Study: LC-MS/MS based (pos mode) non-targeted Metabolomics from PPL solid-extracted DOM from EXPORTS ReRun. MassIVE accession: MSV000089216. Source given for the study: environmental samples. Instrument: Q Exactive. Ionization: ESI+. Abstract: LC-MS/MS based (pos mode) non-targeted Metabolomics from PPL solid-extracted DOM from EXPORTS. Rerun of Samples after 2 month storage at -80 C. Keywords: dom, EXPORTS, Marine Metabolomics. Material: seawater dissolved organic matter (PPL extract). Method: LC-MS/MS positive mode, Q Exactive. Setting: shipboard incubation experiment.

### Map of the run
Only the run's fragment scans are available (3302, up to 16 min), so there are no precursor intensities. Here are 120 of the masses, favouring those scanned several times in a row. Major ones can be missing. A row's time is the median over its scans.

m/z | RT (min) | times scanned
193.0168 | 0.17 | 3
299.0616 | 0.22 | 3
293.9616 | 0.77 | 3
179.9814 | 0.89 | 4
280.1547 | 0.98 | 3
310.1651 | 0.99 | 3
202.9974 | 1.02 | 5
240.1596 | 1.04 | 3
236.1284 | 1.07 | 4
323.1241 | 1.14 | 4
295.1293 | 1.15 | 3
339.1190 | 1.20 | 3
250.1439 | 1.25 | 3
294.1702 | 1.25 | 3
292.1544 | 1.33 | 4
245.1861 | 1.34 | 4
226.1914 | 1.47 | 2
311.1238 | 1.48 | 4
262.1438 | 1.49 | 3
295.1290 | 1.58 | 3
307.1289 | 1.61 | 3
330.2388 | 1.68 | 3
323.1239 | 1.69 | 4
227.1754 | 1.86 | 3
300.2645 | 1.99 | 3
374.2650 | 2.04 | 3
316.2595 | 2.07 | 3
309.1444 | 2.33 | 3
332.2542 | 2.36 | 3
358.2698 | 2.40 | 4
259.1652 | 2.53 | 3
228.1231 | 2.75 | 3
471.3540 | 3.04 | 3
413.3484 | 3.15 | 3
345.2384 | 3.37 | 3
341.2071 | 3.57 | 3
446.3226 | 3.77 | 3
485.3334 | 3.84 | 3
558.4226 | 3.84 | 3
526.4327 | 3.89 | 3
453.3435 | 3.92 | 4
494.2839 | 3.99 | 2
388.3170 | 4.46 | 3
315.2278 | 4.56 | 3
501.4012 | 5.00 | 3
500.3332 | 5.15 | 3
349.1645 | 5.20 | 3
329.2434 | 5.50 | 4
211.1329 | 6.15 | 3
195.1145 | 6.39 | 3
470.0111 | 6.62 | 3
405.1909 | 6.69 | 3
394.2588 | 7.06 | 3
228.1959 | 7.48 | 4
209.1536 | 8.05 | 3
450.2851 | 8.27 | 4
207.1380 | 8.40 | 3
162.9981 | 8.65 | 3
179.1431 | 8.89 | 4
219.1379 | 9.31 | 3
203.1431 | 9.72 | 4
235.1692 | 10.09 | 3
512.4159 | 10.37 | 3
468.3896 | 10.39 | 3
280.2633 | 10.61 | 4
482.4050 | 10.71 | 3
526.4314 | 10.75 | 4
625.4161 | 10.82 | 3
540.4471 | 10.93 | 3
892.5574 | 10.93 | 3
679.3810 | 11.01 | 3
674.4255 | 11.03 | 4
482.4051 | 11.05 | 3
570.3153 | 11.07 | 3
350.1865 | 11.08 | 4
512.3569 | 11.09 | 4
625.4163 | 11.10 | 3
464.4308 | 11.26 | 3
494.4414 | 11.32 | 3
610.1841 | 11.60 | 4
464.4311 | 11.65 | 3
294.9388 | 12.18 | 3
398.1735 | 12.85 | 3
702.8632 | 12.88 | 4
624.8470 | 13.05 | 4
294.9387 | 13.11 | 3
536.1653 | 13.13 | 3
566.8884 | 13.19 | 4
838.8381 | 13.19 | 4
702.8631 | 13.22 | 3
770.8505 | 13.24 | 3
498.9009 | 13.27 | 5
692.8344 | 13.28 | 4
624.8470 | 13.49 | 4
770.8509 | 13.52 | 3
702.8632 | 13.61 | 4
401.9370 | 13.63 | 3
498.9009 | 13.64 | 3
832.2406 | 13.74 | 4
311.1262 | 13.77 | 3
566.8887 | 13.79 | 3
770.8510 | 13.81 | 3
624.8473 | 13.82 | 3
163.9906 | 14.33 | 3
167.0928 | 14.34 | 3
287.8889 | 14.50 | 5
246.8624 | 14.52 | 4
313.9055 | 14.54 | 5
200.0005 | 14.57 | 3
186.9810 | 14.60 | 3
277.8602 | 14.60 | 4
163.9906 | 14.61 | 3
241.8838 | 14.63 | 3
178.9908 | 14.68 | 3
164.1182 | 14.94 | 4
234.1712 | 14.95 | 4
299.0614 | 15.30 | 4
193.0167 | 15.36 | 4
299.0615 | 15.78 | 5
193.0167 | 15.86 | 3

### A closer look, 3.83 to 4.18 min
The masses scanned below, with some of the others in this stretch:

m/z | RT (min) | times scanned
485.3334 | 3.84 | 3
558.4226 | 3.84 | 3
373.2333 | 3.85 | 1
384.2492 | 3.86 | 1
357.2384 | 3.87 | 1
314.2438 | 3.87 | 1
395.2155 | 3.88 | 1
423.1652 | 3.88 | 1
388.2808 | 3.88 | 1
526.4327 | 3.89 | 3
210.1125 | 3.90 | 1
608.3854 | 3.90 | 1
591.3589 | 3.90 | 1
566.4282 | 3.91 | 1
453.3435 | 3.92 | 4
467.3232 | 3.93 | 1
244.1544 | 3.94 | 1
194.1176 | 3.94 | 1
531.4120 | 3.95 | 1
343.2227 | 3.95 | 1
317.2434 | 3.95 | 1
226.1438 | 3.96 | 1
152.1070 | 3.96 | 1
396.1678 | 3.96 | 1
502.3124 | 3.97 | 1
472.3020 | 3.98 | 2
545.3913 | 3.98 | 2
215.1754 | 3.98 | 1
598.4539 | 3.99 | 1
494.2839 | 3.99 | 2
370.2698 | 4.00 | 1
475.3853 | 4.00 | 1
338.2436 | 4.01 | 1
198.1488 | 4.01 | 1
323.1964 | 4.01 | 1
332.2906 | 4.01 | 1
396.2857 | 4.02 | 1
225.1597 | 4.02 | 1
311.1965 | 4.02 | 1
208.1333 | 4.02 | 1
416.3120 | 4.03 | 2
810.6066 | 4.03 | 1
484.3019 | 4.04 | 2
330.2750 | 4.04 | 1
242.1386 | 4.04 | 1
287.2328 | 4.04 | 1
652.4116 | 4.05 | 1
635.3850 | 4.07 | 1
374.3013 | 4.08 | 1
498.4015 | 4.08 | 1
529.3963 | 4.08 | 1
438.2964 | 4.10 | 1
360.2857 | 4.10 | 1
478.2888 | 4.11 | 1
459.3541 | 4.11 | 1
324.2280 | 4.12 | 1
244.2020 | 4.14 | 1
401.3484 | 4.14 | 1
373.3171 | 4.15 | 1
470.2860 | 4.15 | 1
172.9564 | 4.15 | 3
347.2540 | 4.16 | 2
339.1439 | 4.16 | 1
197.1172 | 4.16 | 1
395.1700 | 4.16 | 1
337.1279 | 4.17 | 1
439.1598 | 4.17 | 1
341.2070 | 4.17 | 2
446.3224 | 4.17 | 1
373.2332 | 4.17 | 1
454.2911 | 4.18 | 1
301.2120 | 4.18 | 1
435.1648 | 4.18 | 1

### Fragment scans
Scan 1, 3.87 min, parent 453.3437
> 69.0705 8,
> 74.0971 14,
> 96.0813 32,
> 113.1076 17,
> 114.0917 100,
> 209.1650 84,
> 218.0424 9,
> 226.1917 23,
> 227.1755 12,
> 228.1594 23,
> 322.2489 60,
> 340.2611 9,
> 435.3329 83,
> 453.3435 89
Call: Ion formula C24H45N4O4+; adduct and structure open.
Annotated peaks: 453.3435 = precursor | 435.3329 = C24H43N4O3+ loss of H2O | 340.2611 = C18H34N3O3+ | 322.2489 = C18H32N3O2+ | 228.1594 = C12H22NO3+ | 227.1755 = C12H23N2O2+ | 226.1917 = C12H24N3O+ | 209.1650 = C12H21N2O+ | 114.0917 = C6H12NO+ | 113.1076 = C6H13N2+ | 96.0813 = C6H10N+ | 74.0971 = C4H12N+ | 69.0705 = C5H9+

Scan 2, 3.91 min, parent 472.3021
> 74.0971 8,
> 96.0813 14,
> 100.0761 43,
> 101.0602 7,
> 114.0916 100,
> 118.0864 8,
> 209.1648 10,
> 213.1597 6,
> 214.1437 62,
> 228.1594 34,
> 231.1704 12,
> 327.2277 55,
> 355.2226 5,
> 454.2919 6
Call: Ion C23H42N3O7+, likely [M+H]+ of C23H41N3O7; structure open.
Annotated peaks: 454.2919 = C23H40N3O6+ loss of H2O | 231.1704 = C11H23N2O3+ | 228.1594 = C12H22NO3+ | 214.1437 = C11H20NO3+ | 213.1597 = C11H21N2O2+ | 209.1648 = C12H21N2O+ | 118.0864 = C5H12NO2+ | 114.0916 = C6H12NO+ | 101.0602 = C5H9O2+ | 100.0761 = C5H10NO+ | 96.0813 = C6H10N+ | 74.0971 = C4H12N+

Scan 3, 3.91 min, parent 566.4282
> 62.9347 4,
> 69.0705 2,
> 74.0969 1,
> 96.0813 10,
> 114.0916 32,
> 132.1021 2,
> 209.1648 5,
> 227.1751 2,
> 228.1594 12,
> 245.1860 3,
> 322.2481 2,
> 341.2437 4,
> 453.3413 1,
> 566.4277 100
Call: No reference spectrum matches. Formula: undetermined. Small ions: 132.1021 C6H14NO2+, 114.0916 C6H12NO+, 96.0813 C6H10N+, 69.0705 C5H9+.

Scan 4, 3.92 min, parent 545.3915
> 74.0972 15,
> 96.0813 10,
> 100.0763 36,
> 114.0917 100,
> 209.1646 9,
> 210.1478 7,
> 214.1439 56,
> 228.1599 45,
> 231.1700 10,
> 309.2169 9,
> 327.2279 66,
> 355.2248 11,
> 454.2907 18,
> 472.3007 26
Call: Tentative composition C27H53N4O7+. A better scan would help confirm this.
Annotated peaks: 355.2248 = C18H31N2O5+ | 327.2279 = C17H31N2O4+ | 231.1700 = C11H23N2O3+ | 228.1599 = C12H22NO3+ | 214.1439 = C11H20NO3+ | 209.1646 = C12H21N2O+ | 114.0917 = C6H12NO+ | 100.0763 = C5H10NO+ | 96.0813 = C6H10N+ | 74.0972 = C4H12N+

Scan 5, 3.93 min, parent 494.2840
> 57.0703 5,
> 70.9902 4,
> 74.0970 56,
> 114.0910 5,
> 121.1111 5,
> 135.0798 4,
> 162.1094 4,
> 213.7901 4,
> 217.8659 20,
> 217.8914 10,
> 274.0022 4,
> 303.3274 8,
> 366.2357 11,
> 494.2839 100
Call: Elutes with scan 2, and together they fit one molecule, C23H41N3O7, as [M+H]+ there and [M+Na]+ here. That would make the ion C23H41N3NaO7+.
Annotated peaks: 494.2839 = precursor | 114.0910 = C6H12NO+ | 74.0970 = C4H12N+ | 57.0703 = C4H9+

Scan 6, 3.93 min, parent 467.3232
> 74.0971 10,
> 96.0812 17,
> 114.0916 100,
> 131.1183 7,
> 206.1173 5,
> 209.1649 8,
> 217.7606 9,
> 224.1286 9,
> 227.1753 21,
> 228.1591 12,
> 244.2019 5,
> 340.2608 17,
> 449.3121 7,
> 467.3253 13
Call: Ion formula C24H43N4O5+; adduct and structure open.
Annotated peaks: 467.3253 = precursor | 340.2608 = C18H34N3O3+ | 244.2019 = C12H26N3O2+ | 227.1753 = C12H23N2O2+ | 224.1286 = C12H18NO3+ | 209.1649 = C12H21N2O+ | 206.1173 = C12H16NO2+ | 131.1183 = C6H15N2O+ | 114.0916 = C6H12NO+ | 96.0812 = C6H10N+ | 74.0971 = C4H12N+

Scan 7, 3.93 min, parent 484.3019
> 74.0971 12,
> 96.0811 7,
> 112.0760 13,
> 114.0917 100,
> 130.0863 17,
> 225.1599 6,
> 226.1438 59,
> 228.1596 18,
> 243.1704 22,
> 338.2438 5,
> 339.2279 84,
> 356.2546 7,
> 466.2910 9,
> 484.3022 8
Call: Tentative composition C24H42N3O7+.
Annotated peaks: 484.3022 = precursor | 356.2546 = C18H34N3O4+ | 339.2279 = C18H31N2O4+ | 338.2438 = C18H32N3O3+ | 243.1704 = C12H23N2O3+ | 228.1596 = C12H22NO3+ | 226.1438 = C12H20NO3+ | 225.1599 = C12H21N2O2+ | 130.0863 = C6H12NO2+ | 114.0917 = C6H12NO+ | 112.0760 = C6H10NO+ | 96.0811 = C6H10N+ | 74.0971 = C4H12N+

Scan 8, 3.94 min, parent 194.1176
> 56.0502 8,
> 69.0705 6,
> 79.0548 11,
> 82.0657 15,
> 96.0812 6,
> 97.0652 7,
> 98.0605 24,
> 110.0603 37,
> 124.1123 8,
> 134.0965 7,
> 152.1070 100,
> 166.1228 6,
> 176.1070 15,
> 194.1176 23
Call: Ion formula C11H16NO2+; adduct and structure open.
Annotated peaks: 194.1176 = precursor | 176.1070 = C11H14NO+ loss of H2O | 166.1228 = C10H16NO+ loss of CO | 152.1070 = C9H14NO+ loss of C2H2O | 134.0965 = C9H12N+ loss of C2H4O2 | 124.1123 = C8H14N+ loss of C3H2O2 | 110.0603 = C6H8NO+ loss of C5H8O | 98.0605 = C5H8NO+ loss of C6H8O | 97.0652 = C6H9O+ loss of C5H7NO | 96.0812 = C6H10N+ loss of C5H6O2 | 82.0657 = C5H8N+ | 79.0548 = C6H7+ | 69.0705 = C5H9+ | 56.0502 = C3H6N+

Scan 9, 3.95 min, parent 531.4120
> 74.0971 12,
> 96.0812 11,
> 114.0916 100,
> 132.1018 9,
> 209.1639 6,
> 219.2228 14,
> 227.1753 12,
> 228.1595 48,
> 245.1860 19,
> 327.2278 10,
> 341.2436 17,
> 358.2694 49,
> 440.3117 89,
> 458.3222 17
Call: Ion C27H55N4O6+, likely [M+NH4]+ of C27H51N3O6; structure open.
Annotated peaks: 341.2436 = C18H33N2O4+ | 327.2278 = C17H31N2O4+ | 245.1860 = C12H25N2O3+ | 228.1595 = C12H22NO3+ | 227.1753 = C12H23N2O2+ | 132.1018 = C6H14NO2+ | 114.0916 = C6H12NO+ | 96.0812 = C6H10N+ | 74.0971 = C4H12N+

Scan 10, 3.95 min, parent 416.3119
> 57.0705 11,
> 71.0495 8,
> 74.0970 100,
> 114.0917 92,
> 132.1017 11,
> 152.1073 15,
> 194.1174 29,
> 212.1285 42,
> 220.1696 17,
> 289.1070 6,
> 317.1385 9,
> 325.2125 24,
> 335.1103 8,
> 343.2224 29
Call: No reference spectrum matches. Tentative formulas, best first: C21H42N3O5+, score 0.20. Small ions: 152.1073 C9H14NO+, 114.0917 C6H12NO+, 74.0970 C4H12N+, 71.0495 C4H7O+, 57.0705 C4H9+.

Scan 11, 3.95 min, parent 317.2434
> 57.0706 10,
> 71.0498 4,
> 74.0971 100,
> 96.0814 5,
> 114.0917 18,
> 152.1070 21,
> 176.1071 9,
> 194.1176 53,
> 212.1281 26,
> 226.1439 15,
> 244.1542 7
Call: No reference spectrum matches. Tentative formulas, best first: C16H33N2O4+, score 0.30. Small ions: 114.0917 C6H12NO+, 74.0971 C4H12N+.

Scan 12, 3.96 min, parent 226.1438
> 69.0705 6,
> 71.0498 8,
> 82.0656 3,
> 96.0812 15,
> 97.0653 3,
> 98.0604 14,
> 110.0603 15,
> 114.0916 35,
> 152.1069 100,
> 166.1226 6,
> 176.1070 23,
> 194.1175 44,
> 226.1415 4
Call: Ion C12H20NO3+, likely [M+H]+ of C12H19NO3; structure open.
Annotated peaks: 194.1175 = C11H16NO2+ loss of CH4O | 176.1070 = C11H14NO+ | 166.1226 = C10H16NO+ loss of C2H4O2 | 152.1069 = C9H14NO+ loss of C3H6O2 | 114.0916 = C6H12NO+ | 110.0603 = C6H8NO+ | 98.0604 = C5H8NO+ | 96.0812 = C6H10N+ | 71.0498 = C4H7O+ | 69.0705 = C5H9+

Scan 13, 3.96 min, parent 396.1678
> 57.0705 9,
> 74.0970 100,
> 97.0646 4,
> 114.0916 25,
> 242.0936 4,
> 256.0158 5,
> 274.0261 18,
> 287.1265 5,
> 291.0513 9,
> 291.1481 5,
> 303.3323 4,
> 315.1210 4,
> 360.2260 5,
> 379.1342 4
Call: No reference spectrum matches. Tentative formulas, best first: C18H27N3O5P+, score 0.09. Small ions: 114.0916 C6H12NO+, 74.0970 C4H12N+, 57.0705 C4H9+.

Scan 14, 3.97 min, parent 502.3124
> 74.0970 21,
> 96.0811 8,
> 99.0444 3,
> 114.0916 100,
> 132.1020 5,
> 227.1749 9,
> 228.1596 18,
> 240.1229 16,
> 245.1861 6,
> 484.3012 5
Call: Tentative composition C24H44N3O8+. Another ion of the same compound would help confirm this.
Annotated peaks: 245.1861 = C12H25N2O3+ | 240.1229 = C12H18NO4+ | 228.1596 = C12H22NO3+ | 132.1020 = C6H14NO2+ | 114.0916 = C6H12NO+ | 96.0811 = C6H10N+ | 74.0970 = C4H12N+

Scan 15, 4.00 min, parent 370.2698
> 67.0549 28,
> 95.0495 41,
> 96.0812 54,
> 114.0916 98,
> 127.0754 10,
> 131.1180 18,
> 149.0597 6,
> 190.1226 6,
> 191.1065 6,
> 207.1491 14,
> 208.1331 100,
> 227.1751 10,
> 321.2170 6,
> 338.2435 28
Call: Ion C19H36N3O4+, likely [M+H]+ of C19H35N3O4; structure open.
Annotated peaks: 227.1751 = C12H23N2O2+ | 208.1331 = C12H18NO2+ | 207.1491 = C12H19N2O+ | 191.1065 = C12H15O2+ | 190.1226 = C12H16NO+ | 149.0597 = C9H9O2+ | 131.1180 = C6H15N2O+ | 127.0754 = C7H11O2+ | 114.0916 = C6H12NO+ | 96.0812 = C6H10N+ | 95.0495 = C6H7O+ | 67.0549 = C5H7+

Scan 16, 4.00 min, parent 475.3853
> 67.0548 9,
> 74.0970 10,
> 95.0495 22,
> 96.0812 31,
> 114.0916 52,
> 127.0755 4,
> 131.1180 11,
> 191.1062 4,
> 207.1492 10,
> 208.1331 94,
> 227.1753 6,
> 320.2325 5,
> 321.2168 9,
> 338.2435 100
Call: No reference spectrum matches. Formula: undetermined. Small ions: 131.1180 C6H15N2O+, 114.0916 C6H12NO+, 96.0812 C6H10N+, 95.0495 C6H7O+, 74.0970 C4H12N+, 67.0548 C5H7+.

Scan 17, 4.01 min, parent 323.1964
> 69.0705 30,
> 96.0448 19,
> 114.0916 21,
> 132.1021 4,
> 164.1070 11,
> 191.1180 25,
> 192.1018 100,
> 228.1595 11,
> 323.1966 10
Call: Ion C17H27N2O4+, likely [M+H]+ of C17H26N2O4; structure open.
Annotated peaks: 323.1966 = precursor | 228.1595 = C12H22NO3+ loss of C5H5NO | 192.1018 = C11H14NO2+ | 191.1180 = C11H15N2O+ | 164.1070 = C10H14NO+ | 114.0916 = C6H12NO+ | 96.0448 = C5H6NO+ | 69.0705 = C5H9+

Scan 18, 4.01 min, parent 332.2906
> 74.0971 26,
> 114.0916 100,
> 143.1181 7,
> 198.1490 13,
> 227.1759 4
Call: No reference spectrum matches. Tentative formulas, best first: C17H38N3O3+, score 0.28. Small ions: 143.1181 C7H15N2O+, 114.0916 C6H12NO+, 74.0971 C4H12N+.

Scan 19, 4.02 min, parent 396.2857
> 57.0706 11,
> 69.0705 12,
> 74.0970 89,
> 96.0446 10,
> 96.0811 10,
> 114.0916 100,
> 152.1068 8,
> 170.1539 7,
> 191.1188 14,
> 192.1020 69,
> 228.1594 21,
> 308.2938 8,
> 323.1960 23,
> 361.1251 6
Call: Tentative composition C21H38N3O4+.
Annotated peaks: 228.1594 = C12H22NO3+ | 192.1020 = C11H14NO2+ | 191.1188 = C11H15N2O+ | 170.1539 = C10H20NO+ | 152.1068 = C9H14NO+ | 114.0916 = C6H12NO+ | 96.0811 = C6H10N+ | 96.0446 = C5H6NO+ | 74.0970 = C4H12N+ | 69.0705 = C5H9+ | 57.0706 = C4H9+

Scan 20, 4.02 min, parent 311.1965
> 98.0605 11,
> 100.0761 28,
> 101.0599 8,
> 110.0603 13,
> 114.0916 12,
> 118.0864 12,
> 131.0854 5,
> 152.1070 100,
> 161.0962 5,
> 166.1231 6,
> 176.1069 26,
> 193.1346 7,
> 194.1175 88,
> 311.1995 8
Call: Tentative composition C16H27N2O4+.
Annotated peaks: 311.1995 = precursor | 194.1175 = C11H16NO2+ | 193.1346 = C11H17N2O+ | 176.1069 = C11H14NO+ | 166.1231 = C10H16NO+ | 161.0962 = C11H13O+ | 152.1070 = C9H14NO+ | 131.0854 = C10H11+ | 118.0864 = C5H12NO2+ | 114.0916 = C6H12NO+ | 110.0603 = C6H8NO+ | 101.0599 = C5H9O2+ | 100.0761 = C5H10NO+ | 98.0605 = C5H8NO+

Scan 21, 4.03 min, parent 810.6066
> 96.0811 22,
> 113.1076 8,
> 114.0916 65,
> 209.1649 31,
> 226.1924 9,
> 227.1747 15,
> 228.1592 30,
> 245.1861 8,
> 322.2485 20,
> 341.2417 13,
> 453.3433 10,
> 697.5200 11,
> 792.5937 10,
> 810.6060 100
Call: Ion C42H80N7O8+, likely [M+H]+ of C42H79N7O8; structure open.
Annotated peaks: 810.6060 = precursor | 453.3433 = C23H49O8+ | 322.2485 = C16H30N6O+• | 245.1861 = C12H25N2O3+ | 228.1592 = C12H22NO3+ | 226.1924 = C12H24N3O+ | 209.1649 = C12H21N2O+ | 114.0916 = C6H12NO+ | 113.1076 = C6H13N2+ | 96.0811 = C6H10N+
Structure candidates for C42H79N7O8 [M+H]+, most likely first: NCCCCCC(=O)NCCCCCC(=O)NCCCCCC(=O)NCCCCCC(=O)NCCCCCC(=O)NCCCCCC(=O)NCCCCCC(=O)O (in silico), p=0.17 | not listed, p=0.83

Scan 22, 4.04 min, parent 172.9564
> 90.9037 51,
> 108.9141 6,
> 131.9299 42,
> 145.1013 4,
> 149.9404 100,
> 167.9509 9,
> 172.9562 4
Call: Reads as inorganic or metal-containing ion.

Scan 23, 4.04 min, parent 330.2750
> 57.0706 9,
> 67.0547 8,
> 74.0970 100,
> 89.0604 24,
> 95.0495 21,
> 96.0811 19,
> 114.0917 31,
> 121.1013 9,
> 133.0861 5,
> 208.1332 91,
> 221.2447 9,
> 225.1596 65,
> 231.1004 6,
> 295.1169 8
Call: Tentative composition C17H36N3O3+. The call may need more than this one scan.
Annotated peaks: 121.1013 = C9H13+ | 114.0917 = C6H12NO+ | 96.0811 = C6H10N+ | 95.0495 = C6H7O+ | 74.0970 = C4H12N+ | 67.0547 = C5H7+ | 57.0706 = C4H9+

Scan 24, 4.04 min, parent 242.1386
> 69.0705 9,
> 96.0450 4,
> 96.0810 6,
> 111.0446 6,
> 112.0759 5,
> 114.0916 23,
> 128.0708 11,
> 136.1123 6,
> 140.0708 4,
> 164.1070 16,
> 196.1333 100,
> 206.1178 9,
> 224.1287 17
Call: Ion formula C12H20NO4+; adduct and structure open. A better scan would help confirm this.
Annotated peaks: 224.1287 = C12H18NO3+ loss of H2O | 206.1178 = C12H16NO2+ loss of 2 H2O | 196.1333 = C11H18NO2+ loss of CH2O2 | 164.1070 = C10H14NO+ loss of C2H6O3 | 136.1123 = C9H14N+ | 128.0708 = C6H10NO2+ | 114.0916 = C6H12NO+ | 112.0759 = C6H10NO+ | 111.0446 = C6H7O2+ | 96.0810 = C6H10N+ | 96.0450 = C5H6NO+ | 69.0705 = C5H9+

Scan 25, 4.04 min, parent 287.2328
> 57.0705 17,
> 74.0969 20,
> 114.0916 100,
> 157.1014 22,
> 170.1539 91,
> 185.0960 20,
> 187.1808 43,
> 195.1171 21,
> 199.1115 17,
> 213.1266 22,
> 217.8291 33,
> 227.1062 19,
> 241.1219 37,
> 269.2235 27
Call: Ion formula C15H31N2O3+; adduct and structure open.
Annotated peaks: 269.2235 = C15H29N2O2+ loss of H2O | 187.1808 = C10H23N2O+ | 170.1539 = C10H20NO+ | 157.1014 = C12H13+ | 114.0916 = C6H12NO+ | 74.0969 = C4H12N+ | 57.0705 = C4H9+

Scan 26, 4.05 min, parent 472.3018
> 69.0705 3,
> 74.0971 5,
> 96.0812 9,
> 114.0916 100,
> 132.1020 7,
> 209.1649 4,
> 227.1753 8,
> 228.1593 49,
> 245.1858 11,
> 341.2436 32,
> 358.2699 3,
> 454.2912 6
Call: Ion C23H42N3O7+, likely [M+H]+ of C23H41N3O7; structure open.
Annotated peaks: 454.2912 = C23H40N3O6+ loss of H2O | 341.2436 = C18H33N2O4+ | 245.1858 = C12H25N2O3+ | 228.1593 = C12H22NO3+ | 227.1753 = C12H23N2O2+ | 132.1020 = C6H14NO2+ | 114.0916 = C6H12NO+ | 96.0812 = C6H10N+ | 74.0971 = C4H12N+

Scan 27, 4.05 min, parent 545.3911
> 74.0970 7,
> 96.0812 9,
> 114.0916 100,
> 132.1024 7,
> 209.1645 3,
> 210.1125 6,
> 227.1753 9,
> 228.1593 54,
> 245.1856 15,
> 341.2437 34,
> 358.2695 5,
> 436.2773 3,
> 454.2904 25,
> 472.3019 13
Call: Ion C27H53N4O7+, likely [M+NH4]+ of C27H49N3O7; structure open.
Annotated peaks: 472.3019 = C23H42N3O7+ loss of C4H11N | 341.2437 = C18H33N2O4+ | 228.1593 = C12H22NO3+ | 227.1753 = C12H23N2O2+ | 210.1125 = C11H16NO3+ | 132.1024 = C6H14NO2+ | 114.0916 = C6H12NO+ | 96.0812 = C6H10N+ | 74.0970 = C4H12N+

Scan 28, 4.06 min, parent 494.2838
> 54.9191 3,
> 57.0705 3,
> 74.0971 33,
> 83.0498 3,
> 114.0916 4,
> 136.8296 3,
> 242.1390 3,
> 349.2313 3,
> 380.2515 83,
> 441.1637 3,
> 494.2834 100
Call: Comes out with scan 2, and the two masses fit one molecule, C23H41N3O7, as [M+H]+ there and [M+Na]+ here. The ion is then C23H41N3NaO7+.

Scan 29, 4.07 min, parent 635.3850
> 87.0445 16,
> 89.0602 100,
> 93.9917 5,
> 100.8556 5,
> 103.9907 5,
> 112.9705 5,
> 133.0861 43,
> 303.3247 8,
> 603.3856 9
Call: [M+H]+ of C28H58O15, probably HO-PEG14-OH, OCCOCCOCCOCCOCCOCCOCCOCCOCCOCCOCCOCCOCCOCCO. Likely class: Organooxygen compounds.
Annotated peaks: 133.0861 = C6H13O3+ (piece *CCOCCOCCO) | 89.0602 = C4H9O2+ (piece *CCOCCO) | 87.0445 = C4H7O2+
Structure candidates for C28H58O15 [M+H]+, most likely first: HO-PEG14-OH, OCCOCCOCCOCCOCCOCCOCCOCCOCCOCCOCCOCCOCCOCCO, p=0.80 | not listed, p=0.20

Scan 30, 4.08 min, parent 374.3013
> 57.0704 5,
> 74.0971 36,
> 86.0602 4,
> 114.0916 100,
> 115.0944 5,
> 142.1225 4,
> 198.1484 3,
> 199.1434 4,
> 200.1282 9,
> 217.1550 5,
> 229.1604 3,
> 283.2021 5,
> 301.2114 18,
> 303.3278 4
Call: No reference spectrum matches. Tentative formulas, best first: C19H40N3O4+, score 0.18. Small ions: 114.0916 C6H12NO+, 74.0971 C4H12N+, 57.0704 C4H9+.

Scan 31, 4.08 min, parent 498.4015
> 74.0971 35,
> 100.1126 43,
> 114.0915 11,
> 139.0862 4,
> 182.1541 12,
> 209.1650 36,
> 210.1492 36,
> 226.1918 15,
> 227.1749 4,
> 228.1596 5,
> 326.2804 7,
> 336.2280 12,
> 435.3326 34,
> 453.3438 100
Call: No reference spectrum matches. Formula: undetermined. Small ions: 114.0915 C6H12NO+, 100.1126 C6H14N+, 74.0971 C4H12N+.

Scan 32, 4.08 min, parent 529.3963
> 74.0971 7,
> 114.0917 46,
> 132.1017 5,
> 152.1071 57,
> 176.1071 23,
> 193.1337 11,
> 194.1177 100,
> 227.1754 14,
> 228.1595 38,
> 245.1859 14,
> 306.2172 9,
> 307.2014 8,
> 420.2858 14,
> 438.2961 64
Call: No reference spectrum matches. Formula: undetermined. Small ions: 152.1071 C9H14NO+, 114.0917 C6H12NO+.

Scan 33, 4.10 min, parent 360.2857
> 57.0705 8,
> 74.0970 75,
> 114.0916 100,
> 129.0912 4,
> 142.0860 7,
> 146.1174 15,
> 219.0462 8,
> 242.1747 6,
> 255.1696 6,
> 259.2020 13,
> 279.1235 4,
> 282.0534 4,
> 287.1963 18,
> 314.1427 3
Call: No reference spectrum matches. Tentative formulas, best first: C18H38N3O4+, score 0.40. Small ions: 114.0916 C6H12NO+, 74.0970 C4H12N+, 57.0705 C4H9+.

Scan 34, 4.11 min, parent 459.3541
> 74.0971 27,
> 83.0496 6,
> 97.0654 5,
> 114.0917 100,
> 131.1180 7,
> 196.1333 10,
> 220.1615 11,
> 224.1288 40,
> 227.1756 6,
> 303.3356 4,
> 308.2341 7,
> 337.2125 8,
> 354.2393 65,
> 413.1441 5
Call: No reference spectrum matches. Tentative formulas, best first: C23H47N4O5+, score 0.20. Small ions: 131.1180 C6H15N2O+, 114.0917 C6H12NO+, 83.0496 C5H7O+, 74.0971 C4H12N+.

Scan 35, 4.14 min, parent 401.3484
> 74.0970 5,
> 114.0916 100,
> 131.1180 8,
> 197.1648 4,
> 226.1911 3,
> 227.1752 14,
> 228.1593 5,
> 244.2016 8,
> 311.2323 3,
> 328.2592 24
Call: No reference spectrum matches. Tentative formulas, best first: C21H45N4O3+, score 0.13. Small ions: 131.1180 C6H15N2O+, 114.0916 C6H12NO+, 74.0970 C4H12N+.

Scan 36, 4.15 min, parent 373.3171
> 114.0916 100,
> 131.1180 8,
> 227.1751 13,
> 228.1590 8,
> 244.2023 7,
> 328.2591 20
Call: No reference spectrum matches. Tentative formulas, best first: C19H41N4O3+, score 0.18. Losses from the precursor: C2H7N to 328.2591. Small ions: 131.1180 C6H15N2O+, 114.0916 C6H12NO+.

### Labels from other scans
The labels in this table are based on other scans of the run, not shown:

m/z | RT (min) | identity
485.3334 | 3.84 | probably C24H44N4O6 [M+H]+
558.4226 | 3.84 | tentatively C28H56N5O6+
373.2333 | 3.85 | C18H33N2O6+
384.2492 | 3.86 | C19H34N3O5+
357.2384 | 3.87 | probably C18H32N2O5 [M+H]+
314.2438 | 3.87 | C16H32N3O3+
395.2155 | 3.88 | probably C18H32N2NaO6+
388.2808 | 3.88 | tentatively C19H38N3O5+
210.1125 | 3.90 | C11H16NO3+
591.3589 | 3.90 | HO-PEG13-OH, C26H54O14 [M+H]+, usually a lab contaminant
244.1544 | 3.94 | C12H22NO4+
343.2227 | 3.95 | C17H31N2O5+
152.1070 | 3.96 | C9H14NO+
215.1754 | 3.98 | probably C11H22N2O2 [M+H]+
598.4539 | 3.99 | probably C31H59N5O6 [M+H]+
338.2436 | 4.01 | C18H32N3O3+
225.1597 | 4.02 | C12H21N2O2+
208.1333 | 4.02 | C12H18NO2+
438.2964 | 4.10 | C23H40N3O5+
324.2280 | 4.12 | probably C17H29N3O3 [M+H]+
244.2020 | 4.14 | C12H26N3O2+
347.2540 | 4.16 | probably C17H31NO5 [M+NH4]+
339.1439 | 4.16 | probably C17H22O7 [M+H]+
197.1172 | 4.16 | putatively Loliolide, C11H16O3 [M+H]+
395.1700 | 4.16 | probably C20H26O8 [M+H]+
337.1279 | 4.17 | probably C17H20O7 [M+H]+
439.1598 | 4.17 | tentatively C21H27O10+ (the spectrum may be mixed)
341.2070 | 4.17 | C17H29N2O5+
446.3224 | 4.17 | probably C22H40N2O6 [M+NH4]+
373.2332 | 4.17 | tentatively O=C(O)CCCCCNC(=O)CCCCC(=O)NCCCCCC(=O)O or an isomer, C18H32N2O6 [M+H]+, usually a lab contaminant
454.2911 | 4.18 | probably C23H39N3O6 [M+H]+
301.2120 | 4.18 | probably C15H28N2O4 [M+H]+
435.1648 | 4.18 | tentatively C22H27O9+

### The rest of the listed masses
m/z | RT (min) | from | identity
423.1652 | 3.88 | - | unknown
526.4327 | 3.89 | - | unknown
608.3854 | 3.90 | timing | probably [M+NH4]+ of the molecule that gives 591.3589 (HO-PEG13-OH), usually a lab contaminant
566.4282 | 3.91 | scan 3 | unknown
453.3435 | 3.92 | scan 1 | C24H45N4O4+
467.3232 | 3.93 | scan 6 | C24H43N4O5+
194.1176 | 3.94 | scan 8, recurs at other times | C11H16NO2+ (perhaps background, or a peak's tail)
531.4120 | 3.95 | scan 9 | probably C27H51N3O6 [M+NH4]+
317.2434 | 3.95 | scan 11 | unknown
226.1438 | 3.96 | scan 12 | probably C12H19NO3 [M+H]+
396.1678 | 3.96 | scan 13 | unknown
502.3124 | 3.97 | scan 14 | tentatively C24H44N3O8+
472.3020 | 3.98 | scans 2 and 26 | probably C23H41N3O7 [M+H]+
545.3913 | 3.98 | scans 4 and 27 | probably C27H49N3O7 [M+NH4]+
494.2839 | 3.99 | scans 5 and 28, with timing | probably [M+Na]+ of the molecule that gives 472.3020 (C23H41N3O7)
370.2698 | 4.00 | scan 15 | probably C19H35N3O4 [M+H]+
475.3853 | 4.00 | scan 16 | unknown
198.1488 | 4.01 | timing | probably [M+H-NH3]+ of the molecule that gives 215.1754 (C11H22N2O2)
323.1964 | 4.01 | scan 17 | probably C17H26N2O4 [M+H]+
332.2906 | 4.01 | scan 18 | unknown
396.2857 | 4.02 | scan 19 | tentatively C21H38N3O4+
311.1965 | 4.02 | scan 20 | tentatively C16H27N2O4+
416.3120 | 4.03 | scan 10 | unknown
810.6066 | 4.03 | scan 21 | probably C42H79N7O8 [M+H]+
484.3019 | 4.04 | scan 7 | tentatively C24H42N3O7+
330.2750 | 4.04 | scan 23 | tentatively C17H36N3O3+
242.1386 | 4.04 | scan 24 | probably C12H20NO4+
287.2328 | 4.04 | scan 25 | C15H31N2O3+
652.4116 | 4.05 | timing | probably [M+NH4]+ of the molecule that gives 635.3850 (likely HO-PEG14-OH), usually a lab contaminant
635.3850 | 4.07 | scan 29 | likely HO-PEG14-OH, C28H58O15 [M+H]+, usually a lab contaminant
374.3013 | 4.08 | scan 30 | unknown
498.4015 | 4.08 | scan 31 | unknown
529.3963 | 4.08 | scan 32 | unknown
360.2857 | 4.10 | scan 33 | unknown
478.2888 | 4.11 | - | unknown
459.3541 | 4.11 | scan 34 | unknown
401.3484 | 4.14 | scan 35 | unknown
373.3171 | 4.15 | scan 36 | unknown
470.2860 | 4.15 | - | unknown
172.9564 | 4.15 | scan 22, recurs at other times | probably an inorganic or metal-containing ion (perhaps background, or a peak's tail)

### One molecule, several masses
- At 3.90 min, 2 masses probably come from one molecule, HO-PEG13-OH (C26H54O14), usually a lab contaminant: 591.3589 [M+H]+ and 608.3854 [M+NH4]+.
- At 3.98 min, 2 masses probably come from one molecule, C23H41N3O7: 472.3020 [M+H]+ and 494.2839 [M+Na]+.
- At 3.98 min, 2 masses probably come from one molecule, C11H22N2O2: 215.1754 [M+H]+ and 198.1488 [M+H-NH3]+.
- At 4.07 min, 2 masses probably come from one molecule, likely HO-PEG14-OH (C28H58O15), usually a lab contaminant: 635.3850 [M+H]+ and 652.4116 [M+NH4]+.